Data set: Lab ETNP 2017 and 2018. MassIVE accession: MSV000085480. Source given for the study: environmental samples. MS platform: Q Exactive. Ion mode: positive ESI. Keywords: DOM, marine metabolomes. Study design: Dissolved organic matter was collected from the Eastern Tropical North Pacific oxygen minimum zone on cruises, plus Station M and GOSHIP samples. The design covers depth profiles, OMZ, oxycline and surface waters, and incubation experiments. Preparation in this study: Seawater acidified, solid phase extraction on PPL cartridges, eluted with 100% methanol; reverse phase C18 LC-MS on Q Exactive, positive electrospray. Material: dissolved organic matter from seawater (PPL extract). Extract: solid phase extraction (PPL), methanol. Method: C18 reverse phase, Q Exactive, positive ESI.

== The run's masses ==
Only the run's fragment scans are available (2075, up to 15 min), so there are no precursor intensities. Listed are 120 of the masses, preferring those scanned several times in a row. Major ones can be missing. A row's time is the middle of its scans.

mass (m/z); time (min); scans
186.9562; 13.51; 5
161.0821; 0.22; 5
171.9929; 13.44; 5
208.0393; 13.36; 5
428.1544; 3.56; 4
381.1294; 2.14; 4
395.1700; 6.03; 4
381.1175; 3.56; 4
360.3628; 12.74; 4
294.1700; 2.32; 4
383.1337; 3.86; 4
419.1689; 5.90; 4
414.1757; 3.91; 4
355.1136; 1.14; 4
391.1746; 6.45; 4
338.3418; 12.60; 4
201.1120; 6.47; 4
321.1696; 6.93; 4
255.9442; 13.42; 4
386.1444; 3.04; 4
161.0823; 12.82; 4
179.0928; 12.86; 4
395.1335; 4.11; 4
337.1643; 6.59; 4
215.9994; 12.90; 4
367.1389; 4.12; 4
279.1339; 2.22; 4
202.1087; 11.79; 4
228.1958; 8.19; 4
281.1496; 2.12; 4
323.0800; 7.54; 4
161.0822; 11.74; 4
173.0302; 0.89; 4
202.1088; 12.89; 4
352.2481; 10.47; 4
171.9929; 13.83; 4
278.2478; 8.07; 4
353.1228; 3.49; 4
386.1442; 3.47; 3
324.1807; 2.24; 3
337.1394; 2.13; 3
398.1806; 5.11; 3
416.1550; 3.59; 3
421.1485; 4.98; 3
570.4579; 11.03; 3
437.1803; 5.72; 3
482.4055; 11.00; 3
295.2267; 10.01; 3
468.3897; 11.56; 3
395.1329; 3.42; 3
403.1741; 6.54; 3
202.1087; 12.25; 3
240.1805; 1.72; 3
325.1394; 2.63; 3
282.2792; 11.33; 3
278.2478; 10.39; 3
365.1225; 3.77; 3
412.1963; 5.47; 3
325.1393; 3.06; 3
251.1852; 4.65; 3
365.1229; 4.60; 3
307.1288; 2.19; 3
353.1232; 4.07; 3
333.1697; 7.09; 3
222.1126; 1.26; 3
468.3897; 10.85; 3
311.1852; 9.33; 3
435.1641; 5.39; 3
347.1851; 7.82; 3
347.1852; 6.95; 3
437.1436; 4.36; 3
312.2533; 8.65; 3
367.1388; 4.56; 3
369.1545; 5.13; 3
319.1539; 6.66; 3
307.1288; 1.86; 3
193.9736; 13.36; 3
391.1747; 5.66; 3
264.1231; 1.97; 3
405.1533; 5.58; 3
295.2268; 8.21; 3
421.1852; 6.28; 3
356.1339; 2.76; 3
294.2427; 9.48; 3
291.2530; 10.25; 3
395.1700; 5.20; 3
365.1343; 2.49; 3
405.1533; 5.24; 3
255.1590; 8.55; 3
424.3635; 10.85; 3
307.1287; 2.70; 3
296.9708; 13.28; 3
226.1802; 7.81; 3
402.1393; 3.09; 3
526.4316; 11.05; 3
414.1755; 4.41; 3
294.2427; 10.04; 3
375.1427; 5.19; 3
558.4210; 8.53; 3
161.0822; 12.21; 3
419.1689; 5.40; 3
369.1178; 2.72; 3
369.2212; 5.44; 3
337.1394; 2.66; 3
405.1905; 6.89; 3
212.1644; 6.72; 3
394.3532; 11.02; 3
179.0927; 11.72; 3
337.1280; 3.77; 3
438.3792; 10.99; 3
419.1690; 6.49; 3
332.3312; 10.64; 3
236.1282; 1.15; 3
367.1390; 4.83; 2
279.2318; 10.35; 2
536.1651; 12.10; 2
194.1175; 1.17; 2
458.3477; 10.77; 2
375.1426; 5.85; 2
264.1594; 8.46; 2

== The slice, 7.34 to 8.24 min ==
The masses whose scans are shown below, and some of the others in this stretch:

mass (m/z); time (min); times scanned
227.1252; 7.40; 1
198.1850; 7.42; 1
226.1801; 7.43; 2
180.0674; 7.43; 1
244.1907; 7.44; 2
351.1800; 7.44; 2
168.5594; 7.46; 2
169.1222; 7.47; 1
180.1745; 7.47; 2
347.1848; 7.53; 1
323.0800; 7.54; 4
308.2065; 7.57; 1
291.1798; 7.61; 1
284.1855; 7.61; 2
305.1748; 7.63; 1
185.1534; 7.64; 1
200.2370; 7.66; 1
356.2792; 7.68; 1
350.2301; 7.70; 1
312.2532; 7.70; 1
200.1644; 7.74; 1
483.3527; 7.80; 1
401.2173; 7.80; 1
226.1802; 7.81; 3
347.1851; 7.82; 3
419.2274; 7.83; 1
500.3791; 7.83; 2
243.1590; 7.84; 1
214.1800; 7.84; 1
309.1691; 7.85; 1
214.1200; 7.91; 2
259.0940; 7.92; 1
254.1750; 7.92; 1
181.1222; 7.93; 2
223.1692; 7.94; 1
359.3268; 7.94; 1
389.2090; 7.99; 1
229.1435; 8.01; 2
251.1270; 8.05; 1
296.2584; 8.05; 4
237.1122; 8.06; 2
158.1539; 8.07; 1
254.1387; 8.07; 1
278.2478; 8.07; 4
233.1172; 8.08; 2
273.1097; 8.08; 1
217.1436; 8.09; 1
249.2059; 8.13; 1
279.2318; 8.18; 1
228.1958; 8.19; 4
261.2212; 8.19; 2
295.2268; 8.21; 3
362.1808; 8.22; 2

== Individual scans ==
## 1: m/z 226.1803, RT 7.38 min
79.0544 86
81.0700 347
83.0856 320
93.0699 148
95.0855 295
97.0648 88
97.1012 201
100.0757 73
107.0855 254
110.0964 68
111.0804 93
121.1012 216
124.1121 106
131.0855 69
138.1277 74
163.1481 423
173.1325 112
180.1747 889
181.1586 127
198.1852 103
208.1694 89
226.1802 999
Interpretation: Level 3: related to the [M+H-H2O]+ ion of Brassylic acid, O=C(O)CCCCCCCCCCCC(=O)O, with +HN -O (-0.9840 Da). That gives C13H24NO2+. Probably O replaced by NH (such as acid to amide); the site is not known. The formula is firmer than the structure.
Annotated peaks: 226.1802 = C13H24NO2+ precursor; 208.1694 = C13H22NO+ (H2O lost); 181.1586 = C12H21O+ (CH3NO lost); 180.1747 = C12H22N+ (CH2O2 lost); 173.1325 = C13H17+ (2 H2O + NH3 lost); 163.1481 = C12H19+ (CH5NO2 lost); 138.1277 = C9H16N+ (C4H8O2 lost); 131.0855 = C10H11+; 124.1121 = C8H14N+; 121.1012 = C9H13+; 111.0804 = C7H11O+; 110.0964 = C7H12N+; 107.0855 = C8H11+; 100.0757 = C5H10NO+; 97.1012 = C7H13+; 97.0648 = C6H9O+; 95.0855 = C7H11+; 93.0699 = C7H9+; 83.0856 = C6H11+; 81.0700 = C6H9+; 79.0544 = C6H7+

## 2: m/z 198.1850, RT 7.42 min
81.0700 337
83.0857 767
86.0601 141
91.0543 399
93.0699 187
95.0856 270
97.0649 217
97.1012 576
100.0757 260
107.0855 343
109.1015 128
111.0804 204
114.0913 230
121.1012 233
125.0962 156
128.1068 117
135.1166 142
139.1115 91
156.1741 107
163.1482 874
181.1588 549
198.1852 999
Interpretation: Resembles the [M+H-H2O]+ spectrum of 3-hydroxylauric acid (CCCCCCCCCC(O)CC(=O)O, m/z 199.1693); the precursor differs by +HN -O. Ion formula C12H24NO+. Most simply O replaced by NH (such as acid to amide), position undetermined. The link is tentative.
Annotated peaks: 198.1852 = C12H24NO+ precursor; 181.1588 = C12H21O+ (NH3 lost); 163.1482 = C12H19+ (H2O + NH3 lost); 139.1115 = C9H15O+ (C3H9N lost); 135.1166 = C10H15+; 128.1068 = C7H14NO+ (C5H10 lost); 125.0962 = C8H13O+ (C4H11N lost); 121.1012 = C9H13+; 114.0913 = C6H12NO+ (C6H12 lost); 111.0804 = C7H11O+ (C5H13N lost); 109.1015 = C8H13+ (C4H11NO lost); 107.0855 = C8H11+; 100.0757 = C5H10NO+ (C7H14 lost); 97.1012 = C7H13+; 97.0649 = C6H9O+; 95.0856 = C7H11+; 93.0699 = C7H9+; 86.0601 = C4H8NO+; 83.0857 = C6H11+; 81.0700 = C6H9+

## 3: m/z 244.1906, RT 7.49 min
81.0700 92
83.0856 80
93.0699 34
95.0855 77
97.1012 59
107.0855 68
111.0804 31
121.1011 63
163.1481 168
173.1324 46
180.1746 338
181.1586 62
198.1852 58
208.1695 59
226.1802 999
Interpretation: Likely formula C13H25NO3 ([M+H]+, ion C13H26NO3+). Confidence 0.99. Class: Fatty Acyls.
Possible structures for C13H25NO3 [M+H]+ (probability): 0.21 13-amino-13-oxotridecanoic acid, NC(=O)CCCCCCCCCCCC(=O)O (in silico); 0.79 none of these
Annotated peaks: 226.1802 = C13H24NO2+ (H2O lost); 208.1695 = C13H22NO+ (2 H2O lost); 198.1852 = C12H24NO+ (CH2O2 lost); 181.1586 = C12H21O+ (CH5NO2 lost); 180.1746 = C12H22N+ (CH2O2 + H2O lost); 173.1324 = C13H17+; 163.1481 = C12H19+; 121.1011 = C9H13+; 107.0855 = C8H11+; 97.1012 = C7H13+; 95.0855 = C7H11+; 83.0856 = C6H11+; 81.0700 = C6H9+

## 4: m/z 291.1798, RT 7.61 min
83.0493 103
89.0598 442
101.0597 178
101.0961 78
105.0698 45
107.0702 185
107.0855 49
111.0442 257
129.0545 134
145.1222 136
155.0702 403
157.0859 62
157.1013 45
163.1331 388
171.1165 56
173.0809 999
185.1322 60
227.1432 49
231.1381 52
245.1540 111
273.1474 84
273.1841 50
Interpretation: Likely formula C14H26O6 ([M+H]+, ion C14H27O6+). Confidence 0.95.
Possible structures for C14H26O6 [M+H]+ (probability): 0.46 6-[2-(2-butoxyethoxy)ethoxy]-6-oxohexanoic acid, CCCCOCCOCCOC(=O)CCCCC(=O)O; 0.54 none of these
Annotated peaks: 173.0809 = C8H13O4+; 171.1165 = C13H15+; 163.1331 = C8H19O3+; 157.1013 = C12H13+; 157.0859 = C8H13O3+; 155.0702 = C8H11O3+; 145.1222 = C8H17O2+; 129.0545 = C6H9O3+; 111.0442 = C6H7O2+; 107.0855 = C8H11+; 107.0702 = C4H11O3+; 105.0698 = C8H9+; 101.0961 = C6H13O+; 101.0597 = C5H9O2+; 89.0598 = C4H9O2+; 83.0493 = C5H7O+

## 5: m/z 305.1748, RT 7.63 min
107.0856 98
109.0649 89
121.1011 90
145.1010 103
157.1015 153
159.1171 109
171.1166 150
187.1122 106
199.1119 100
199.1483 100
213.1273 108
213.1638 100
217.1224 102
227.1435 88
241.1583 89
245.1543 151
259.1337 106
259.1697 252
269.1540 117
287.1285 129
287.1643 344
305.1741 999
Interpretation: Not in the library, but it fragments like parthenolide (C=C1C(=O)OC2C1CCC(C)=CCCC1(C)OC21) offset by +56.0262 = +C3H4O. Formula C18H24O4, [M+H]+. Treat the relationship as a lead only.
Annotated peaks: 305.1741 = C18H25O4+ precursor; 287.1643 = C18H23O3+ (H2O lost); 269.1540 = C18H21O2+ (2 H2O lost); 259.1697 = C17H23O2+ (CH2O2 lost); 259.1337 = C16H19O3+ (C2H6O lost); 245.1543 = C16H21O2+ (C2H4O2 lost); 241.1583 = C17H21O+ (CH2O2 + H2O lost); 227.1435 = C16H19O+ (C2H6O3 lost); 217.1224 = C14H17O2+ (C4H8O2 lost); 213.1273 = C15H17O+ (C3H8O3 lost); 199.1119 = C14H15O+; 187.1122 = C13H15O+; 171.1166 = C13H15+; 159.1171 = C12H15+; 157.1015 = C12H13+; 145.1010 = C11H13+; 121.1011 = C9H13+; 109.0649 = C7H9O+; 107.0856 = C8H11+

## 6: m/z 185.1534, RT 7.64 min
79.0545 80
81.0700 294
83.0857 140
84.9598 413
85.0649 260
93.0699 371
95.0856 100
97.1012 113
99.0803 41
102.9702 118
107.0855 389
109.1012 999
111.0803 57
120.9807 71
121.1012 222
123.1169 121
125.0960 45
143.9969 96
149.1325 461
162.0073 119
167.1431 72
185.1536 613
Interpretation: Likely formula C11H20O2 ([M+H]+, ion C11H21O2+). Confidence 0.91.
Annotated peaks: 185.1536 = C11H21O2+ precursor; 167.1431 = C11H19O+ (H2O lost); 149.1325 = C11H17+ (2 H2O lost); 125.0960 = C8H13O+ (C3H8O lost); 123.1169 = C9H15+ (C2H6O2 lost); 121.1012 = C9H13+; 111.0803 = C7H11O+ (C4H10O lost); 109.1012 = C8H13+ (C3H8O2 lost); 107.0855 = C8H11+; 99.0803 = C6H11O+ (C5H10O lost); 97.1012 = C7H13+ (C4H8O2 lost); 95.0856 = C7H11+ (C4H10O2 lost); 93.0699 = C7H9+; 85.0649 = C5H9O+; 83.0857 = C6H11+; 81.0700 = C6H9+; 79.0545 = C6H7+

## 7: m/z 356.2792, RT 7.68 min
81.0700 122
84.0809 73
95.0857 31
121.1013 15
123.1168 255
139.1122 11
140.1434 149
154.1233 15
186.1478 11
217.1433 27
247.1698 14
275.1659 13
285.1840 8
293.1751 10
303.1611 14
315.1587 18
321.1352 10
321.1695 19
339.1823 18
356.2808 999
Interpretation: Likely formula C20H37NO4 ([M+H]+, ion C20H38NO4+). Confidence 0.99. Class: Fatty Acyls.
Annotated peaks: 356.2808 = C20H38NO4+ precursor; 217.1433 = C11H21O4+; 154.1233 = C9H16NO+; 140.1434 = C9H18N+; 139.1122 = C9H15O+; 123.1168 = C9H15+; 121.1013 = C9H13+; 95.0857 = C7H11+; 84.0809 = C5H10N+; 81.0700 = C6H9+

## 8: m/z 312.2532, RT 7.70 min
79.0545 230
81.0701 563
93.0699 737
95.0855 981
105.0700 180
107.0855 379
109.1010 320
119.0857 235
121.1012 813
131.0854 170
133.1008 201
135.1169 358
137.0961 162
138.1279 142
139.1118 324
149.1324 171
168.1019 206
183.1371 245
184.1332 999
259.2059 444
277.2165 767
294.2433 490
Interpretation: Composition C18H34NO3+; not identified further. Confidence 1.00.
Annotated peaks: 294.2433 = C18H32NO2+ (H2O lost); 277.2165 = C18H29O2+ (H2O + NH3 lost); 259.2059 = C18H27O+ (2 H2O + NH3 lost); 184.1332 = C10H18NO2+; 183.1371 = C11H19O2+; 168.1019 = C9H14NO2+; 149.1324 = C11H17+; 139.1118 = C9H15O+; 137.0961 = C9H13O+; 135.1169 = C10H15+; 133.1008 = C10H13+; 131.0854 = C10H11+; 121.1012 = C9H13+; 119.0857 = C9H11+; 109.1010 = C8H13+; 107.0855 = C8H11+; 105.0700 = C8H9+; 95.0855 = C7H11+; 93.0699 = C7H9+; 81.0701 = C6H9+; 79.0545 = C6H7+

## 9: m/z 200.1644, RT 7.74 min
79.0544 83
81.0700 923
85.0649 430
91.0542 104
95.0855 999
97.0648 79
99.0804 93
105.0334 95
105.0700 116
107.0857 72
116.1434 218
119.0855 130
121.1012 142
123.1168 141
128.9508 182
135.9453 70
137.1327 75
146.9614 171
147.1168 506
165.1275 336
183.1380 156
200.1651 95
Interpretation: Composition C11H22NO2+; not identified further. Confidence 0.96.
Annotated peaks: 200.1651 = C11H22NO2+ precursor; 183.1380 = C11H19O2+ (NH3 lost); 165.1275 = C11H17O+ (H2O + NH3 lost); 147.1168 = C11H15+ (2 H2O + NH3 lost); 137.1327 = C10H17+ (CH5NO2 lost); 123.1168 = C9H15+ (C2H7NO2 lost); 121.1012 = C9H13+; 119.0855 = C9H11+; 116.1434 = C7H18N+ (C4H4O2 lost); 107.0857 = C8H11+; 105.0700 = C8H9+; 99.0804 = C6H11O+; 97.0648 = C6H9O+; 95.0855 = C7H11+; 91.0542 = C7H7+; 85.0649 = C5H9O+; 81.0700 = C6H9+; 79.0544 = C6H7+

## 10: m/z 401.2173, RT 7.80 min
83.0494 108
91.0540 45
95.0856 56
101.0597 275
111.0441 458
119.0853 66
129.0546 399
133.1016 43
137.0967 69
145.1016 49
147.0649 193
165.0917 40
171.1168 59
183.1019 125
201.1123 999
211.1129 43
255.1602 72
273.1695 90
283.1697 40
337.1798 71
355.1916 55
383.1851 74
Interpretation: Composition C20H33O8+; not identified further. Confidence 0.99.
Annotated peaks: 273.1695 = C14H25O5+; 201.1123 = C10H17O4+; 183.1019 = C10H15O3+; 171.1168 = C13H15+; 147.0649 = C6H11O4+; 145.1016 = C11H13+; 137.0967 = C9H13O+; 133.1016 = C10H13+; 129.0546 = C6H9O3+; 119.0853 = C9H11+; 111.0441 = C6H7O2+; 101.0597 = C5H9O2+; 95.0856 = C7H11+; 91.0540 = C7H7+; 83.0494 = C5H7O+

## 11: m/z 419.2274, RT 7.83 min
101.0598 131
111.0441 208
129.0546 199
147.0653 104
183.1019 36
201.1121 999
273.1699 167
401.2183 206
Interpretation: Likely (AA-BD)2 linear, O=C(O)CCCCC(=O)OCCCCOC(=O)CCCCC(=O)OCCCCO or a close isomer (C20H34O9, [M+H]+). Confidence 0.73.
Possible structures for C20H34O9 [M+H]+ (probability): 0.18 (AA-BD)2 linear, O=C(O)CCCCC(=O)OCCCCOC(=O)CCCCC(=O)OCCCCO; 0.82 none of these
Annotated peaks: 401.2183 = C20H33O8+ (H2O lost); 273.1699 = C14H25O5+; 201.1121 = C10H17O4+; 147.0653 = C6H11O4+; 129.0546 = C6H9O3+; 111.0441 = C6H7O2+; 101.0598 = C5H9O2+

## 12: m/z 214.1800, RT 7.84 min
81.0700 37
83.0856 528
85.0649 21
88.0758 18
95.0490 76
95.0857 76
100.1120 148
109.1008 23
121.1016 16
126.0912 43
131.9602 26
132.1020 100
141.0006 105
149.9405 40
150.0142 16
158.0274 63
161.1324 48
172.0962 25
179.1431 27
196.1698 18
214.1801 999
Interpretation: Composition C12H24NO2+; not identified further. Confidence 1.00.
Annotated peaks: 214.1801 = C12H24NO2+ precursor; 179.1431 = C12H19O+ (H2O + NH3 lost); 161.1324 = C12H17+ (2 H2O + NH3 lost); 132.1020 = C6H14NO2+ (C6H10 lost); 126.0912 = C7H12NO+ (C5H12O lost); 109.1008 = C8H13+; 100.1120 = C6H14N+; 95.0857 = C7H11+; 95.0490 = C6H7O+; 85.0649 = C5H9O+; 83.0856 = C6H11+; 81.0700 = C6H9+

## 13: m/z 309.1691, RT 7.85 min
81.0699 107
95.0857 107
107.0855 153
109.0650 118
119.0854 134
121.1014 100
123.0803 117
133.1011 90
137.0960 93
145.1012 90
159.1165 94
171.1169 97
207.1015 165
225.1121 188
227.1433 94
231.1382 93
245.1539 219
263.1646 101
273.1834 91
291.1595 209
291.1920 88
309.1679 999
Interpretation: Composition C17H25O5+; not identified further. Confidence 0.99.
Annotated peaks: 309.1679 = C17H25O5+ precursor; 291.1595 = C17H23O4+ (H2O lost); 263.1646 = C16H23O3+ (CH2O2 lost); 245.1539 = C16H21O2+ (CH2O2 + H2O lost); 231.1382 = C15H19O2+ (C2H6O3 lost); 227.1433 = C16H19O+; 225.1121 = C12H17O4+ (C5H8O lost); 207.1015 = C12H15O3+; 171.1169 = C13H15+; 159.1165 = C12H15+; 145.1012 = C11H13+; 137.0960 = C9H13O+; 133.1011 = C10H13+; 123.0803 = C8H11O+; 121.1014 = C9H13+; 119.0854 = C9H11+; 109.0650 = C7H9O+; 107.0855 = C8H11+; 95.0857 = C7H11+; 81.0699 = C6H9+

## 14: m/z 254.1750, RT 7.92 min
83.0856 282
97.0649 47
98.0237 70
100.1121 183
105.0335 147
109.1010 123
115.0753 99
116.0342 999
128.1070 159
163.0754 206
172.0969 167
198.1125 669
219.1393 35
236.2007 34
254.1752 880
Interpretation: Likely formula C14H23NO3 ([M+H]+, ion C14H24NO3+). Confidence 0.96.
Possible structures for C14H23NO3 [M+H]+ (probability): 0.32 butyl (Z)-4-(cyclohexylamino)-4-oxobut-2-enoate, CCCCOC(=O)C=CC(=O)NC1CCCCC1; 0.23 2-methylpropyl 4-(cyclohexylamino)-4-oxobut-2-enoate, CC(C)COC(=O)C=CC(=O)NC1CCCCC1; 0.45 none of these
Annotated peaks: 254.1752 = C14H24NO3+ precursor; 198.1125 = C10H16NO3+ (C4H8 lost); 172.0969 = C8H14NO3+ (C6H10 lost); 128.1070 = C7H14NO+; 116.0342 = C4H6NO3+; 115.0753 = C6H11O2+; 109.1010 = C8H13+; 105.0335 = C7H5O+; 100.1121 = C6H14N+; 98.0237 = C4H4NO2+; 97.0649 = C6H9O+; 83.0856 = C6H11+

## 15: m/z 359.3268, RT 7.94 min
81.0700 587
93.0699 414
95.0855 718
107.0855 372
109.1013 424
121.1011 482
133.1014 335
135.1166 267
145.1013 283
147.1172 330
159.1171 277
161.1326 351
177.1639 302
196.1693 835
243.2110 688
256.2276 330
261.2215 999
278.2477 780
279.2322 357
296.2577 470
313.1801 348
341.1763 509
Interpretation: Small ions: 159.1171 C12H15+, 147.1172 C11H15+, 145.1013 C11H13+, 135.1166 C10H15+, 133.1014 C10H13+, 121.1011 C9H13+, 109.1013 C8H13+, 107.0855 C8H11+, 95.0855 C7H11+, 93.0699 C7H9+, 81.0700 C6H9+. Candidate ion formulas, none certain: C20H43N2O3+, score 0.30. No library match.

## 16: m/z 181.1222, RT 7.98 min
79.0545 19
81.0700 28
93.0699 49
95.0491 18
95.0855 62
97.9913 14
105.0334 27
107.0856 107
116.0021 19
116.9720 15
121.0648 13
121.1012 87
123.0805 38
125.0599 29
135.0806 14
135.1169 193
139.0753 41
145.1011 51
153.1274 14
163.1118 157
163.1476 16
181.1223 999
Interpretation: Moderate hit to Dihydroactinidiolide, CC12CCCC(C)(C)C1=CC(=O)O2; C11H16O2 as [M+H]+. The formula is firmer than the structure. Belongs to Benzofurans.
Annotated peaks: 181.1223 = C11H17O2+ precursor; 163.1118 = C11H15O+ (H2O lost); 153.1274 = C10H17O+ (CO lost); 145.1011 = C11H13+ (2 H2O lost); 139.0753 = C8H11O2+ (C3H6 lost); 135.1169 = C10H15+ (CH2O2 lost); 125.0599 = C7H9O2+ (C4H8 lost); 123.0805 = C8H11O+ (C3H6O lost); 121.1012 = C9H13+ (C2H4O2 lost); 121.0648 = C8H9O+ (C3H8O lost); 107.0856 = C8H11+ (C3H6O2 lost); 95.0855 = C7H11+ (C4H6O2 lost); 93.0699 = C7H9+ (C4H8O2 lost); 81.0700 = C6H9+; 79.0545 = C6H7+

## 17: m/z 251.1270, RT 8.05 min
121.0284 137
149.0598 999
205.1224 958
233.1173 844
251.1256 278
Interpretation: Likely formula C14H18O4 ([M+H]+, ion C14H19O4+). Confidence 1.00. Class: Organooxygen compounds.
Possible structures for C14H18O4 [M+H]+ (probability): 0.22 5-(4-ethoxyphenyl)-3-methyl-5-oxopentanoic acid, CCOc1ccc(C(=O)CC(C)CC(=O)O)cc1; 0.17 6-(4-ethoxyphenyl)-6-oxohexanoic acid, CCOc1ccc(C(=O)CCCCC(=O)O)cc1; 0.61 none of these
Annotated peaks: 251.1256 = C14H19O4+ precursor; 233.1173 = C14H17O3+ (H2O lost); 205.1224 = C13H17O2+ (CH2O2 lost); 149.0598 = C9H9O2+; 121.0284 = C7H5O2+

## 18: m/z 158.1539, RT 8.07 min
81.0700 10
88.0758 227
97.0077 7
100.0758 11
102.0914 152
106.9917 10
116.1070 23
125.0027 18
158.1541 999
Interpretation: Likely formula C9H19NO ([M+H]+, ion C9H20NO+). Confidence 1.00.
Annotated peaks: 158.1541 = C9H20NO+ precursor; 116.1070 = C6H14NO+ (C3H6 lost); 102.0914 = C5H12NO+ (C4H8 lost); 100.0758 = C5H10NO+ (C4H10 lost); 88.0758 = C4H10NO+ (C5H10 lost); 81.0700 = C6H9+

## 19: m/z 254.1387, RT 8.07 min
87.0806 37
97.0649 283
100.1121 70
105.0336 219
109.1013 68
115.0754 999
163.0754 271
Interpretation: Composition C13H20NO4+; not identified further. Confidence 1.00. Class: Benzene and substituted derivatives.
Annotated peaks: 163.0754 = C10H11O2+ (C3H9NO2 lost); 115.0754 = C6H11O2+; 109.1013 = C8H13+; 105.0336 = C7H5O+; 97.0649 = C6H9O+

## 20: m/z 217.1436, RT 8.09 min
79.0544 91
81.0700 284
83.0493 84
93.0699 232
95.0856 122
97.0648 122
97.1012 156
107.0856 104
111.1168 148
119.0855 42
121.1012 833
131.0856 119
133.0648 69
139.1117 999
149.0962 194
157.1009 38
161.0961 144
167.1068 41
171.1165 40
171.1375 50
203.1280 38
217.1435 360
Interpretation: [M+H]+ of C11H20O4. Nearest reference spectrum 10-Methoxy-10-oxodecanoic acid, COC(=O)CCCCCCCCC(=O)O; the fit is partial, so an isomer is as likely. Compound class: Hydroxy acids and derivatives.
Annotated peaks: 217.1435 = C11H21O4+ precursor; 203.1280 = C10H19O4+ (CH2 lost); 171.1375 = C10H19O2+ (CH2O2 lost); 167.1068 = C10H15O2+; 149.0962 = C10H13O+; 139.1117 = C9H15O+ (C2H6O3 lost); 131.0856 = C10H11+; 121.1012 = C9H13+; 119.0855 = C9H11+; 111.1168 = C8H15+; 107.0856 = C8H11+; 97.1012 = C7H13+; 97.0648 = C6H9O+; 95.0856 = C7H11+; 93.0699 = C7H9+; 83.0493 = C5H7O+; 81.0700 = C6H9+; 79.0544 = C6H7+

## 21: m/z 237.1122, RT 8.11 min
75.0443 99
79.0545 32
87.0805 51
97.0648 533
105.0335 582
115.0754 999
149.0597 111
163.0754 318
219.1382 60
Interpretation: Likely formula C13H16O4 ([M+H]+, ion C13H17O4+). Confidence 0.96. Class: Benzene and substituted derivatives.
Annotated peaks: 163.0754 = C10H11O2+ (C3H6O2 lost); 149.0597 = C9H9O2+ (C4H8O2 lost); 115.0754 = C6H11O2+; 105.0335 = C7H5O+; 97.0648 = C6H9O+; 87.0805 = C5H11O+; 75.0443 = C3H7O2+

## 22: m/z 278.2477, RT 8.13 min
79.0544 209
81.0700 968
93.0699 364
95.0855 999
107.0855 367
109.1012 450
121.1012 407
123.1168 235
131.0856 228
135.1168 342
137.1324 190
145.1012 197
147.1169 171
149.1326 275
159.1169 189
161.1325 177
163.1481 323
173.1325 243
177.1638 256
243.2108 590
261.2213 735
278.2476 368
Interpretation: Composition C18H32NO+; not identified further. Confidence 0.96.
Annotated peaks: 278.2476 = C18H32NO+ precursor; 261.2213 = C18H29O+ (NH3 lost); 243.2108 = C18H27+ (H2O + NH3 lost); 177.1638 = C13H21+; 163.1481 = C12H19+; 161.1325 = C12H17+; 149.1326 = C11H17+; 147.1169 = C11H15+; 145.1012 = C11H13+; 137.1324 = C10H17+; 135.1168 = C10H15+; 131.0856 = C10H11+; 123.1168 = C9H15+; 121.1012 = C9H13+; 109.1012 = C8H13+; 107.0855 = C8H11+; 95.0855 = C7H11+; 93.0699 = C7H9+; 81.0700 = C6H9+; 79.0544 = C6H7+

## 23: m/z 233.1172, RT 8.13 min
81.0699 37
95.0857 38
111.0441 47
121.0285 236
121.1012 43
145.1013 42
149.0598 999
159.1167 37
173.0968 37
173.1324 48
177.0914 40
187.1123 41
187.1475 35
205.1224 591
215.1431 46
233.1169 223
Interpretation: Comes out with scan 17, and the two masses fit one molecule, C14H18O4, as [M+H]+ there and [M+H-H2O]+ here. So this ion is probably C14H17O3+.
Annotated peaks: 233.1169 = C14H17O3+ precursor; 205.1224 = C13H17O2+ (CO lost); 187.1123 = C13H15O+ (CH2O2 lost); 177.0914 = C11H13O2+ (C3H4O lost); 149.0598 = C9H9O2+ (C5H8O lost); 145.1013 = C11H13+ (C3H4O3 lost); 121.1012 = C9H13+; 121.0285 = C7H5O2+; 111.0441 = C6H7O2+

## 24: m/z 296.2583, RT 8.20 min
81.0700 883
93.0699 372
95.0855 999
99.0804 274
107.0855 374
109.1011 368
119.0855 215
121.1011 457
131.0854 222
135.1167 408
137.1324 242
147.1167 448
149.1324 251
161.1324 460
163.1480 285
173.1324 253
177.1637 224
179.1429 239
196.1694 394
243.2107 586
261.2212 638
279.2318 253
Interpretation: Level 3: related to FA 18:3, with +H3N (+17.0265 Da). Ion formula C18H34NO2+. The link is tentative.
Annotated peaks: 279.2318 = C18H31O2+ (NH3 lost); 261.2212 = C18H29O+ (H2O + NH3 lost); 243.2107 = C18H27+ (2 H2O + NH3 lost); 196.1694 = C12H22NO+; 179.1429 = C12H19O+; 177.1637 = C13H21+; 163.1480 = C12H19+; 161.1324 = C12H17+; 149.1324 = C11H17+; 147.1167 = C11H15+; 137.1324 = C10H17+; 135.1167 = C10H15+; 131.0854 = C10H11+; 121.1011 = C9H13+; 119.0855 = C9H11+; 109.1011 = C8H13+; 107.0855 = C8H11+; 95.0855 = C7H11+; 93.0699 = C7H9+; 81.0700 = C6H9+

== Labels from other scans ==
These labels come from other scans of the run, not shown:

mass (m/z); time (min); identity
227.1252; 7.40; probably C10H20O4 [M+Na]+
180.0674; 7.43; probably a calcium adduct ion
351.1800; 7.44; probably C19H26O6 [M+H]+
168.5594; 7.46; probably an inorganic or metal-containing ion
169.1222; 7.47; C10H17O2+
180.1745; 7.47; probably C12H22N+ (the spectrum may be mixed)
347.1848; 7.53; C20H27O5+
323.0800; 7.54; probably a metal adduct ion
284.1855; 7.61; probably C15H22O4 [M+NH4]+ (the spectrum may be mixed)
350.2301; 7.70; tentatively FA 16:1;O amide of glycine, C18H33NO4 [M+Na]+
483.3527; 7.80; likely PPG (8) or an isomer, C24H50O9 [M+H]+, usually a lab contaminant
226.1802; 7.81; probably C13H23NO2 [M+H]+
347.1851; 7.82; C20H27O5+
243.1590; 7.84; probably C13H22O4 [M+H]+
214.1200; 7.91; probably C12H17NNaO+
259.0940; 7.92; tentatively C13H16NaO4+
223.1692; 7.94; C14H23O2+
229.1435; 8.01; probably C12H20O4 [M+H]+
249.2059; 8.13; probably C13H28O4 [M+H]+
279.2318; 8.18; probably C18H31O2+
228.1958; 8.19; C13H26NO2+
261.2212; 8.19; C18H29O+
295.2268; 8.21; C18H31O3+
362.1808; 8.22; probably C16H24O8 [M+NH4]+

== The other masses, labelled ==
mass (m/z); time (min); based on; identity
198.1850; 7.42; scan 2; C12H24NO+
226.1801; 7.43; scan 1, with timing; probably [M+H-H2O]+ of the molecule that gives 244.1907 (C13H25NO3)
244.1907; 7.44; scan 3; probably C13H25NO3 [M+H]+
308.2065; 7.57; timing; probably [M+NH4]+ of the molecule that gives 291.1798 (C14H26O6)
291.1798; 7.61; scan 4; probably C14H26O6 [M+H]+
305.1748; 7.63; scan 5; probably C18H24O4 [M+H]+
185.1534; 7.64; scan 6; probably C11H20O2 [M+H]+
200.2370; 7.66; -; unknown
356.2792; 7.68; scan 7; probably C20H37NO4 [M+H]+
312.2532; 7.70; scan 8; C18H34NO3+
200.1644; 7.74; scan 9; C11H22NO2+
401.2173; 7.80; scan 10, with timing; probably [M+H-H2O]+ of the molecule that gives 419.2274 (likely (AA-BD)2 linear or an isomer), usually a lab contaminant
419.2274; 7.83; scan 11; likely (AA-BD)2 linear or an isomer, C20H34O9 [M+H]+, usually a lab contaminant
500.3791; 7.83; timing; probably [M+NH4]+ of the molecule that gives 483.3527 (likely PPG (8) or an isomer), usually a lab contaminant
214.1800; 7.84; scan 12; C12H24NO2+
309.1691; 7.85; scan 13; C17H25O5+
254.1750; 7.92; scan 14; probably C14H23NO3 [M+H]+
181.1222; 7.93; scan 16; tentatively Dihydroactinidiolide or an isomer, C11H16O2 [M+H]+
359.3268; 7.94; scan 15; unknown
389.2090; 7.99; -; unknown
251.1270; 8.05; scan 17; probably C14H18O4 [M+H]+
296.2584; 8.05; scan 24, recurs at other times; C18H34NO2+ (perhaps background, or a peak's tail)
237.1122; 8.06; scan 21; probably C13H16O4 [M+H]+
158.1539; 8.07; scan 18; probably C9H19NO [M+H]+
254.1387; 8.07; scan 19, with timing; probably [M+NH4]+ of the molecule that gives 237.1122 (C13H16O4)
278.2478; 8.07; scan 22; C18H32NO+
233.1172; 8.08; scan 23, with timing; probably [M+H-H2O]+ of the molecule that gives 251.1270 (C14H18O4)
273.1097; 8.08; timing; probably [M+Na]+ of the molecule that gives 251.1270 (C14H18O4)
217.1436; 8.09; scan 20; tentatively 10-Methoxy-10-oxodecanoic acid or an isomer, C11H20O4 [M+H]+, usually a lab contaminant

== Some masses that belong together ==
- At 7.44 min, 2 masses probably come from one molecule, C13H25NO3: 244.1907 [M+H]+ and 226.1801 [M+H-H2O]+.
- At 7.61 min, 2 masses probably come from one molecule, C14H26O6: 291.1798 [M+H]+ and 308.2065 [M+NH4]+.
- At 7.80 min, 2 masses probably come from one molecule, likely PPG (8) or an isomer (C24H50O9), usually a lab contaminant: 483.3527 [M+H]+ and 500.3791 [M+NH4]+.
- At 7.83 min, 2 masses probably come from one molecule, likely (AA-BD)2 linear or an isomer (C20H34O9), usually a lab contaminant: 419.2274 [M+H]+ and 401.2173 [M+H-H2O]+.
- At 8.05 min, 3 masses probably come from one molecule, C14H18O4: 251.1270 [M+H]+, 273.1097 [M+Na]+ and 233.1172 [M+H-H2O]+.
- At 8.06 min, 2 masses probably come from one molecule, C13H16O4: 237.1122 [M+H]+ and 254.1387 [M+NH4]+.